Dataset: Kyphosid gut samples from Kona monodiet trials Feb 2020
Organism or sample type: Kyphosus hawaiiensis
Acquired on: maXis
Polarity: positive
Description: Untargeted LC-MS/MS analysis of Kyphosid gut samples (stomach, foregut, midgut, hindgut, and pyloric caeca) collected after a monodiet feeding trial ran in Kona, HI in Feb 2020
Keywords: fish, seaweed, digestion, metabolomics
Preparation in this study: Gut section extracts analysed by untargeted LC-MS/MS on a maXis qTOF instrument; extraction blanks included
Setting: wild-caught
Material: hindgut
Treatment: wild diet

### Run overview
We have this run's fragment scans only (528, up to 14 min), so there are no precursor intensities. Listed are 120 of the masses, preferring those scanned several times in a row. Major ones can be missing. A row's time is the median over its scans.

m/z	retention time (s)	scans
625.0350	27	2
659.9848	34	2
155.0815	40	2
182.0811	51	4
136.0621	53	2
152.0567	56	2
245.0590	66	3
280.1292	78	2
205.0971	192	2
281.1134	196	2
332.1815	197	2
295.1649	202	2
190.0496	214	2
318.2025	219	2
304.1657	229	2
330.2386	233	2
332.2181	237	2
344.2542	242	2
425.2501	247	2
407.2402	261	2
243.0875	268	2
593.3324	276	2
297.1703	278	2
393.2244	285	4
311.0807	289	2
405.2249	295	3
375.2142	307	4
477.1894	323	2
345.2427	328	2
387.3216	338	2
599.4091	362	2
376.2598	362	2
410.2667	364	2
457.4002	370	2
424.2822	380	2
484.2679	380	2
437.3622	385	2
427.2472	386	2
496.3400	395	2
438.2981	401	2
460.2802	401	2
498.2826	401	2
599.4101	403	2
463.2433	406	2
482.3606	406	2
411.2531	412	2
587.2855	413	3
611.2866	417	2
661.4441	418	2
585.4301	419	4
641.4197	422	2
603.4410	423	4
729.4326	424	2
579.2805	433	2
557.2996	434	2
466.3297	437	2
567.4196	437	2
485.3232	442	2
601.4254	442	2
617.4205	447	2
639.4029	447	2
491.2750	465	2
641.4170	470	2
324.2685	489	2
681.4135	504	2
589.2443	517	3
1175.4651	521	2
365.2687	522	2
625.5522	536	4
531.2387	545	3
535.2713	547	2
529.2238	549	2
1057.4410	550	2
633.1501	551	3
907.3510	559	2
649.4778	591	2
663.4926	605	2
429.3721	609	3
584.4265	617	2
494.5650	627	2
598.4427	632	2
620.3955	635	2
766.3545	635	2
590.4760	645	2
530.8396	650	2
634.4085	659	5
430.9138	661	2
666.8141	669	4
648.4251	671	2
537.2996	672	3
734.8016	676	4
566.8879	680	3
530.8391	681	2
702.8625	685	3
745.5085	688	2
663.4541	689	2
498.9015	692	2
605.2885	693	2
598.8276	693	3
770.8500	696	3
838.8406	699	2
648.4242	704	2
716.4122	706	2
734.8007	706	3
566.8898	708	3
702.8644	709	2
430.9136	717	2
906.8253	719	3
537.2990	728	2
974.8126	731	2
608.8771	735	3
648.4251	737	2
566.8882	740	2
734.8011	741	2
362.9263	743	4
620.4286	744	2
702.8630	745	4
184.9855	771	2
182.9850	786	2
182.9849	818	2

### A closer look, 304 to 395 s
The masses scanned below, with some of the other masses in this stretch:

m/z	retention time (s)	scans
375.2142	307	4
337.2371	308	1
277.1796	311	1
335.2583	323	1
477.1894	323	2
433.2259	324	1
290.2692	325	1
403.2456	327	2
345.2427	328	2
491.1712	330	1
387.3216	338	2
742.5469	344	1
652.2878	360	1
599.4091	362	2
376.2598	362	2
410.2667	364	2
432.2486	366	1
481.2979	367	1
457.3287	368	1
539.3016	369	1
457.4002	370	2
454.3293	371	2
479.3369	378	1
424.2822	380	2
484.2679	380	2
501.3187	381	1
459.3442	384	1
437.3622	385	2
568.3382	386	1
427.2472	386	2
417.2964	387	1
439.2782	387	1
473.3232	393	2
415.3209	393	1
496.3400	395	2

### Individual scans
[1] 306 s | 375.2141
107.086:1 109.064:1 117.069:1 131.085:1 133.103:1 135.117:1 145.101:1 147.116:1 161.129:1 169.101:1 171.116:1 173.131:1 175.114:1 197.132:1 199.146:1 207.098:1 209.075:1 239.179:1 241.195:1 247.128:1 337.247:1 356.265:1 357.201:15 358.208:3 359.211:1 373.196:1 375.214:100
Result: C20H32NaO5+; most likely C20H32O5 as [M+Na]+. No structure assigned.

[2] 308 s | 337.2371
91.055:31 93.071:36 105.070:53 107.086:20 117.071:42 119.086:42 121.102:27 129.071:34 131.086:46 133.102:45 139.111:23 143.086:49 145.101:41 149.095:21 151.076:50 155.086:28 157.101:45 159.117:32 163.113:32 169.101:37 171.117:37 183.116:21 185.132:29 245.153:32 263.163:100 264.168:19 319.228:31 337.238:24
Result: C20H33O4+; most likely C20H32O4 as [M+H]+. No structure assigned.
Fragment ions: m/z 91.055 C7H7+ | m/z 93.071 C7H9+ | m/z 105.070 C8H9+ | m/z 107.086 C8H11+ | m/z 117.071 C9H9+ | m/z 119.086 C9H11+ | m/z 121.102 C9H13+ | m/z 129.071 C10H9+ | m/z 131.086 C10H11+ | m/z 133.102 C10H13+ | m/z 139.111 C9H15O+ | m/z 143.086 C11H11+ | m/z 145.101 C11H13+ | m/z 151.076 C9H11O2+ | m/z 155.086 C12H11+ | m/z 157.101 C12H13+ | m/z 159.117 C12H15+ | m/z 169.101 C13H13+ | m/z 171.117 C13H15+ | m/z 183.116 C14H15+ | m/z 319.228 C20H31O3+ | m/z 337.238 C20H33O4+ (precursor)
Ranked candidates for C20H32O4 [M+H]+: PGB1, CCCCCC(O)C=CC1=C(CCCCCCC(=O)O)C(=O)CC1 (0.20) | something else (0.80)

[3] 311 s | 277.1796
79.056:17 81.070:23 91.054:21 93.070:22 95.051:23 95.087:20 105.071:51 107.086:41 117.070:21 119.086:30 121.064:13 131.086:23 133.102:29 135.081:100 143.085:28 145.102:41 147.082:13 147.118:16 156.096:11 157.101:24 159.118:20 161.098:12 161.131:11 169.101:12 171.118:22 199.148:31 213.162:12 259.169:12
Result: Ion formula C17H25O3+; adduct and structure open.
Fragment ions: m/z 81.070 C6H9+ | m/z 91.054 C7H7+ | m/z 93.070 C7H9+ | m/z 95.087 C7H11+ | m/z 105.071 C8H9+ | m/z 107.086 C8H11+ | m/z 117.070 C9H9+ | m/z 119.086 C9H11+ | m/z 121.064 C8H9O+ | m/z 131.086 C10H11+ | m/z 133.102 C10H13+ | m/z 135.081 C9H11O+ | m/z 143.085 C11H11+ | m/z 145.102 C11H13+ | m/z 147.118 C11H15+ | m/z 157.101 C12H13+ | m/z 159.118 C12H15+ | m/z 171.118 C13H15+ | m/z 199.148 C15H19+
Ranked candidates for C17H24O3 [M+H]+: CC12CC34CCC5OC(=O)CCC5(C)C3C(CC1C4)O2 (0.18) | CC#CCC(C)C(O)C=CC1C(C)CC2OC(=O)CC21 (0.06) | something else (0.76)

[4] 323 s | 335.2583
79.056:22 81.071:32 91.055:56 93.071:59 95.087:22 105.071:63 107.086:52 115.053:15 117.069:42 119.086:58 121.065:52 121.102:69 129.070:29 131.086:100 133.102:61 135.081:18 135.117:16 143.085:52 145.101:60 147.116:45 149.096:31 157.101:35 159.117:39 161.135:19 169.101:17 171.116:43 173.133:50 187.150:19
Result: Ion formula C21H35O3+; adduct and structure open.
Fragment ions: m/z 91.055 C7H7+ | m/z 105.071 C8H9+ | m/z 107.086 C8H11+ | m/z 117.069 C9H9+ | m/z 119.086 C9H11+ | m/z 121.065 C8H9O+ | m/z 121.102 C9H13+ | m/z 129.070 C10H9+ | m/z 131.086 C10H11+ | m/z 135.081 C9H11O+ | m/z 135.117 C10H15+ | m/z 143.085 C11H11+ | m/z 145.101 C11H13+ | m/z 149.096 C10H13O+ | m/z 157.101 C12H13+ | m/z 159.117 C12H15+ | m/z 169.101 C13H13+ | m/z 173.133 C13H17+

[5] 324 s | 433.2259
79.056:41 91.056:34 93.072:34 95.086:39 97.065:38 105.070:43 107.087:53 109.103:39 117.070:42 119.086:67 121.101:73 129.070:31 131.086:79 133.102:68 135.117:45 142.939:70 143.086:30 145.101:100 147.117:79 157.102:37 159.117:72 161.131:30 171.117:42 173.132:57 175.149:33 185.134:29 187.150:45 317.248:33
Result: C21H37O7S+; most likely C21H36O7S as [M+H]+. No structure assigned. Another ion of the same compound would help confirm this.
Fragment ions: m/z 95.086 C7H11+ | m/z 97.065 C6H9O+ | m/z 105.070 C8H9+ | m/z 107.087 C8H11+ | m/z 117.070 C9H9+ | m/z 119.086 C9H11+ | m/z 121.101 C9H13+ | m/z 129.070 C10H9+ | m/z 131.086 C10H11+ | m/z 133.102 C10H13+ | m/z 135.117 C10H15+ | m/z 143.086 C11H11+ | m/z 145.101 C11H13+ | m/z 147.117 C11H15+ | m/z 157.102 C12H13+ | m/z 159.117 C12H15+ | m/z 171.117 C13H15+ | m/z 173.132 C13H17+ | m/z 175.149 C13H19+ | m/z 185.134 C14H17+

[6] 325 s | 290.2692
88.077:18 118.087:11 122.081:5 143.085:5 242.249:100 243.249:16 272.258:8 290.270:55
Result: Best ion formula, uncertain: C16H36NO3+.
Fragment ions: m/z 88.077 C4H10NO+ | m/z 118.087 C5H12NO2+ | m/z 122.081 C4H12NO3+ | m/z 242.249 C15H32NO+ | m/z 290.270 C16H36NO3+ (precursor)
Ranked candidates for C16H36NO3 [M]+: dodecyl-hydroxy-bis(2-hydroxyethyl)azanium, CCCCCCCCCCCC[N+](O)(CCO)CCO (0.43) | something else (0.57)

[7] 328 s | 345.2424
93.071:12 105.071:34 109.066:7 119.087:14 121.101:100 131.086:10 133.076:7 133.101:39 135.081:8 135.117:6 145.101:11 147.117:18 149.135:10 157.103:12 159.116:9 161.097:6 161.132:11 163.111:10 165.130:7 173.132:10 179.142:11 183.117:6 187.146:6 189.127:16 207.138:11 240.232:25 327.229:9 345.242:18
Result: Ion formula C22H33O3+; adduct and structure open.
Fragment ions: m/z 105.071 C8H9+ | m/z 109.066 C7H9O+ | m/z 121.101 C9H13+ | m/z 131.086 C10H11+ | m/z 133.101 C10H13+ | m/z 135.081 C9H11O+ | m/z 135.117 C10H15+ | m/z 145.101 C11H13+ | m/z 147.117 C11H15+ | m/z 161.097 C11H13O+ | m/z 161.132 C12H17+ | m/z 163.111 C11H15O+ | m/z 173.132 C13H17+ | m/z 183.117 C14H15+ | m/z 189.127 C13H17O+ | m/z 207.138 C13H19O2+ | m/z 345.242 C22H33O3+ (precursor)

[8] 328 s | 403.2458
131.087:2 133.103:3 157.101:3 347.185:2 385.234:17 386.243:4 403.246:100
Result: C22H36NaO5+; most likely C22H36O5 as [M+Na]+. No structure assigned.
Fragment ions: m/z 131.087 C10H11+ | m/z 157.101 C12H13+ | m/z 347.185 C18H28NaO5+ | m/z 385.234 C22H34NaO4+ | m/z 386.243 C22H35NaO4+• | m/z 403.246 C22H36NaO5+ (precursor)
Ranked candidates for C22H36O5 [M+Na]+: Limaprost, CCCCC(C)CC(O)C=CC1C(O)CC(=O)C1CCCCC=CC(=O)O (0.49) | 16,16-dimethyl Prostaglandin E2, CCCCC(C)(C)C(O)C=CC1C(O)CC(=O)C1CC=CCCCC(=O)O (0.15) | CCCCCC(O)C=CC1C(CC=CCCCC(=O)O)C(=O)C(C)(C)C1O (0.05) | 1a,1b-dihomo-PGE2 (LMFA03010155), CCCCCC(O)C=CC1C(O)CC(=O)C1CC=CCCCCCC(=O)O (0.05) | 16,16-dimethyl-PGD2, CCCCC(C)(C)C(O)C=CC1C(=O)CC(O)C1CC=CCCCC(=O)O (0.03) | something else (0.23)

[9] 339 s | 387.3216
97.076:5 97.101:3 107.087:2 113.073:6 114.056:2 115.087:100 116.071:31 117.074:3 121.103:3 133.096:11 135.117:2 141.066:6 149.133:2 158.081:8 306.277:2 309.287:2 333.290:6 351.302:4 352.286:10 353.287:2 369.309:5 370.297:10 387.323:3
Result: [M+H]+ of C21H42N2O4; a weak lead is 3-hydroxyhexadecanoyl ornithine, CCCCCCCCCCCCCC(O)CC(=O)NC(CCCN)C(=O)O or something close to it.
Fragment ions: m/z 97.076 C5H9N2+ | m/z 115.087 C5H11N2O+ | m/z 116.071 C5H10NO2+ | m/z 141.066 C6H9N2O2+ | m/z 158.081 C7H12NO3+ | m/z 333.290 C21H37N2O+ | m/z 352.286 C21H38NO3+ | m/z 370.297 C21H40NO4+ | m/z 387.323 C21H43N2O4+ (precursor)

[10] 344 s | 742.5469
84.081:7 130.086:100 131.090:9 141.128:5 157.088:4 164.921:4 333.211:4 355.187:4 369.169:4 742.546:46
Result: Formula candidates: C41H76NO10+ 0.65. The first would be C41H75NO10 as [M+H]+. Assuming C41H76NO10+: peaks explained: 141.128 C9H17O+, 130.086 C6H12NO2+, 84.081 C5H10N+.

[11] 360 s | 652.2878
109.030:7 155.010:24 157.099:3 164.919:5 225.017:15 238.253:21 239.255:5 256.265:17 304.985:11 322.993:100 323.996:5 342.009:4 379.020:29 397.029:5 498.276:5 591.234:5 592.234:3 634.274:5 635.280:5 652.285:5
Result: Formula candidates: C30H48NNaO11P+ 0.11.

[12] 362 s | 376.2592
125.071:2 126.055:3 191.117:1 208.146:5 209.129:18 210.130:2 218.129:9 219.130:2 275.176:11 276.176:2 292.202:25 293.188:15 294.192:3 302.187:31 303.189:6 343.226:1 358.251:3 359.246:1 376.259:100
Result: [M+H]+ of C21H33N3O3, probably CC(C)(C)C(=O)Nc1cc(NC(=O)C(C)(C)C)cc(NC(=O)C(C)(C)C)c1. Likely class: Benzene and substituted derivatives.
Fragment ions: m/z 125.071 C6H9N2O+ | m/z 126.055 C6H8NO2+ | m/z 208.146 C13H20O2+• | m/z 209.129 C11H17N2O2+ | m/z 218.129 C12H16N3O+ | m/z 275.176 C16H23N2O2+ (piece *c1cc(NC(=O)C(C)(C)C)cc(NC(=O)C(C)(C)C)c1) | m/z 292.202 C16H26N3O2+ (piece *Nc1cc(NC(=O)C(C)(C)C)cc(NC(=O)C(C)(C)C)c1) | m/z 293.188 C16H25N2O3+ | m/z 302.187 C17H24N3O2+ | m/z 376.259 C21H34N3O3+ (precursor)
Ranked candidates for C21H33N3O3 [M+H]+: CC(C)(C)C(=O)Nc1cc(NC(=O)C(C)(C)C)cc(NC(=O)C(C)(C)C)c1 (0.70) | something else (0.30)

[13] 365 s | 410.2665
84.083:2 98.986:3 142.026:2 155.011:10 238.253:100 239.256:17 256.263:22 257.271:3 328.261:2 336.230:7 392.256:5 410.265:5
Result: Lipid LPE O-14:1 (C19H40NO6P, [M+H]+); chains and positions are not fixed.
Fragment ions: m/z 155.011 C3H8O5P+ | m/z 238.253 C16H32N+ | m/z 336.230 C16H35NO4P+ | m/z 392.256 C19H39NO5P+ | m/z 410.265 C19H41NO6P+ (precursor)

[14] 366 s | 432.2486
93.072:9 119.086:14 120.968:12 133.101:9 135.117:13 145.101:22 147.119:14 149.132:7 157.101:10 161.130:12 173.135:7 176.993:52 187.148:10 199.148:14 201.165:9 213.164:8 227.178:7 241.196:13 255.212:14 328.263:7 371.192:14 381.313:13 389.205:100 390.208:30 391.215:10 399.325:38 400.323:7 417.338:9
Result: Comes out with scan 13, and together they fit one molecule, C19H40NO6P, as [M+H]+ there and [M+Na]+ here. That would make the ion C19H40NNaO6P+.

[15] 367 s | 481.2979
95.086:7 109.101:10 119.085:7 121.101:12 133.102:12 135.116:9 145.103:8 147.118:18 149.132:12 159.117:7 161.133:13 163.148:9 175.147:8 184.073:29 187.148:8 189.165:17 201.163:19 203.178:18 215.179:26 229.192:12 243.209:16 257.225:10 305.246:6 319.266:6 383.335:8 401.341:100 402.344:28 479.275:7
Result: C27H45O5S+; most likely C27H48O7S as [M+H-2H2O]+. No structure assigned.
Fragment ions: m/z 95.086 C7H11+ | m/z 109.101 C8H13+ | m/z 119.085 C9H11+ | m/z 121.101 C9H13+ | m/z 133.102 C10H13+ | m/z 135.116 C10H15+ | m/z 147.118 C11H15+ | m/z 149.132 C11H17+ | m/z 159.117 C12H15+ | m/z 161.133 C12H17+ | m/z 163.148 C12H19+ | m/z 187.148 C14H19+ | m/z 215.179 C16H23+ | m/z 401.341 C27H45O2+

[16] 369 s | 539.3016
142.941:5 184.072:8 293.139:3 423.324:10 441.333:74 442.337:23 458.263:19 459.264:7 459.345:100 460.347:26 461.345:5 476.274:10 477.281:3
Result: C27H48NaO7S+; most likely C27H48O7S as [M+Na]+. No structure assigned.
Fragment ions: m/z 142.941 C2NaO4S+ | m/z 441.333 C27H46NaO3+ | m/z 459.345 C27H48NaO4+

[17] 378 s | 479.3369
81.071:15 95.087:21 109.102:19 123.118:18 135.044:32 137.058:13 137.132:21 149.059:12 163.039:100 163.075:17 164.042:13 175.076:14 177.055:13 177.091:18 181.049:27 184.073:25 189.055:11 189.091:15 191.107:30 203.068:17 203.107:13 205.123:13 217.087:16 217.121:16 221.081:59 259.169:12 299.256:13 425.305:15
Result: Best ion formula, uncertain: C28H47O6+.
Fragment ions: m/z 109.102 C8H13+ | m/z 135.044 C8H7O2+ | m/z 137.132 C10H17+ | m/z 149.059 C9H9O2+ | m/z 163.039 C9H7O3+ | m/z 163.075 C10H11O2+ | m/z 175.076 C11H11O2+ | m/z 177.055 C10H9O3+ | m/z 177.091 C11H13O2+ | m/z 189.055 C11H9O3+ | m/z 189.091 C12H13O2+ | m/z 191.107 C12H15O2+ | m/z 203.107 C13H15O2+ | m/z 205.123 C13H17O2+ | m/z 217.087 C13H13O3+ | m/z 221.081 C12H13O4+ | m/z 259.169 C17H23O2+ | m/z 425.305 C28H41O3+

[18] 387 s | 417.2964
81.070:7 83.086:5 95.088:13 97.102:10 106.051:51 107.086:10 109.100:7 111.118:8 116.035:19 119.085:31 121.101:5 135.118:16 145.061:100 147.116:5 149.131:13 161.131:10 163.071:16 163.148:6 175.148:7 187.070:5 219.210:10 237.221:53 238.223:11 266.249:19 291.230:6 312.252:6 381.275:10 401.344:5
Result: C21H41N2O6+; most likely C21H40N2O6 as [M+H]+. No structure assigned. Likely class: Carboxylic acids and derivatives.
Fragment ions: m/z 81.070 C6H9+ | m/z 83.086 C6H11+ | m/z 97.102 C7H13+ | m/z 107.086 C8H11+ | m/z 111.118 C8H15+ | m/z 116.035 C4H6NO3+ | m/z 119.085 C9H11+ | m/z 121.101 C9H13+ | m/z 135.118 C10H15+ | m/z 145.061 C5H9N2O3+ | m/z 163.071 C5H11N2O4+ | m/z 163.148 C12H19+ | m/z 175.148 C13H19+ | m/z 237.221 C16H29O+ | m/z 266.249 C17H32NO+ | m/z 381.275 C21H37N2O4+
Ranked candidates for C21H40N2O6 [M+H]+: CCCCCCCCCCCCCC(O)CC(=O)NCC(=O)NC(CO)C(=O)O (in silico) (0.13) | CC(C)CCCCCCCCCCC(O)CC(=O)NCC(=O)NC(CO)C(=O)O (in silico) (0.07) | something else (0.80)

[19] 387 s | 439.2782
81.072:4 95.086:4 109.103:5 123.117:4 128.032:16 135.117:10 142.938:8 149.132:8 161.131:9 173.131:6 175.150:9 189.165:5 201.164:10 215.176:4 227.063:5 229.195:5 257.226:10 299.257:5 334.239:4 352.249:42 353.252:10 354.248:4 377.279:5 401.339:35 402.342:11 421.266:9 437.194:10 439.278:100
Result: Elutes with scan 18, and together they fit one molecule, C21H40N2O6, as [M+H]+ there and [M+Na]+ here. That would make the ion C21H40N2NaO6+.
Fragment ions: m/z 95.086 C7H11+ | m/z 123.117 C9H15+ | m/z 128.032 C3H7NNaO3+ | m/z 135.117 C10H15+ | m/z 149.132 C11H17+ | m/z 189.165 C14H21+ | m/z 201.164 C15H21+ | m/z 215.176 C11H23N2O2+ | m/z 229.195 C17H25+ | m/z 257.226 C19H29+ | m/z 334.239 C20H32NO3+ | m/z 352.249 C20H34NO4+ | m/z 377.279 C20H38N2NaO3+ | m/z 439.278 C21H40N2NaO6+ (precursor)

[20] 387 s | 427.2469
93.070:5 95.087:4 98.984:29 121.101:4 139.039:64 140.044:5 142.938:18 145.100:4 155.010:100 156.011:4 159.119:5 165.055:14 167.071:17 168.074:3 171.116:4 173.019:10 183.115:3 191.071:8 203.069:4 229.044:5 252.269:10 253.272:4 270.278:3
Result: Fragments with one fitting formula: 167.071 C9H11O3+, 139.039 C7H7O3+, 93.070 C7H9+.

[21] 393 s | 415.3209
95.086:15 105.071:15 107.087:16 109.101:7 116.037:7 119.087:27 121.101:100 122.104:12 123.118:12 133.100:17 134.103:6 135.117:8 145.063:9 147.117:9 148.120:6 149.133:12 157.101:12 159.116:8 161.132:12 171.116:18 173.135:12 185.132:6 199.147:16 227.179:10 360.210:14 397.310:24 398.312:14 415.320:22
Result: Ion formula C27H43O3+; adduct and structure open.
Fragment ions: m/z 95.086 C7H11+ | m/z 105.071 C8H9+ | m/z 109.101 C8H13+ | m/z 121.101 C9H13+ | m/z 123.118 C9H15+ | m/z 135.117 C10H15+ | m/z 147.117 C11H15+ | m/z 149.133 C11H17+ | m/z 157.101 C12H13+ | m/z 161.132 C12H17+ | m/z 185.132 C14H17+ | m/z 227.179 C17H23+ | m/z 397.310 C27H41O2+ | m/z 415.320 C27H43O3+ (precursor)

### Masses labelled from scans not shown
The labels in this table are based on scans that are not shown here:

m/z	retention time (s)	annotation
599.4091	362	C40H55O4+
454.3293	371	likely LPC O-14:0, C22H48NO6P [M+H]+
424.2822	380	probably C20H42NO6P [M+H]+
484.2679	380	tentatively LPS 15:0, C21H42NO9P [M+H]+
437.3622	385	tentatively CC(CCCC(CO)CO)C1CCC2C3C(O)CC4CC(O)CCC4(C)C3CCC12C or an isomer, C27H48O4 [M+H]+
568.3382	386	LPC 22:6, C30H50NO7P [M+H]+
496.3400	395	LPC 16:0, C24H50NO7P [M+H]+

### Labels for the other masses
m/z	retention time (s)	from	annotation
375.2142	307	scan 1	probably C20H32O5 [M+Na]+
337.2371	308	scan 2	probably C20H32O4 [M+H]+
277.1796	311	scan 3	C17H25O3+
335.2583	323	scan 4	C21H35O3+
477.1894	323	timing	probably [M+2Na-H]+ of the molecule that gives 433.2259 (C21H36O7S)
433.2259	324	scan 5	probably C21H36O7S [M+H]+
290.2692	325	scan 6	tentatively C16H36NO3+
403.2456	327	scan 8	probably C22H36O5 [M+Na]+
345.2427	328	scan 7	C22H33O3+
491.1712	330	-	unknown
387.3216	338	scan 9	tentatively 3-hydroxyhexadecanoyl ornithine or an isomer, C21H42N2O4 [M+H]+
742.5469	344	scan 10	unknown
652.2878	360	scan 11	unknown
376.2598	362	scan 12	likely CC(C)(C)C(=O)Nc1cc(NC(=O)C(C)(C)C)cc(NC(=O)C(C)(C)C)c1, C21H33N3O3 [M+H]+, usually a lab contaminant
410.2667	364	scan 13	LPE O-14:1, C19H40NO6P [M+H]+
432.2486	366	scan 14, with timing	probably [M+Na]+ of the molecule that gives 410.2667 (LPE O-14:1)
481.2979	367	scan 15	probably C27H48O7S [M+H-2H2O]+
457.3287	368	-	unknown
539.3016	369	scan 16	probably C27H48O7S [M+Na]+
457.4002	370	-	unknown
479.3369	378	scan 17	tentatively C28H47O6+
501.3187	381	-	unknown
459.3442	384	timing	probably [M+Na]+ of the molecule that gives 437.3622 (C27H48O4)
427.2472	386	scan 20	unknown
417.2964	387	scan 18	probably C21H40N2O6 [M+H]+
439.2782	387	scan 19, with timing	probably [M+Na]+ of the molecule that gives 417.2964 (C21H40N2O6)
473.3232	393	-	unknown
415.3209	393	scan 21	C27H43O3+

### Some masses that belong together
- At 324 s, 2 masses probably come from one molecule, C21H36O7S: 433.2259 [M+H]+ and 477.1894 [M+2Na-H]+.
- At 364 s, 2 masses probably come from one molecule, LPE O-14:1 (C19H40NO6P): 410.2667 [M+H]+ and 432.2486 [M+Na]+.
- At 385 s, 2 masses probably come from one molecule, tentatively CC(CCCC(CO)CO)C1CCC2C3C(O)CC4CC(O)CCC4(C)C3CCC12C or an isomer (C27H48O4): 437.3622 [M+H]+ and 459.3442 [M+Na]+.
- At 387 s, 2 masses probably come from one molecule, C21H40N2O6: 417.2964 [M+H]+ and 439.2782 [M+Na]+.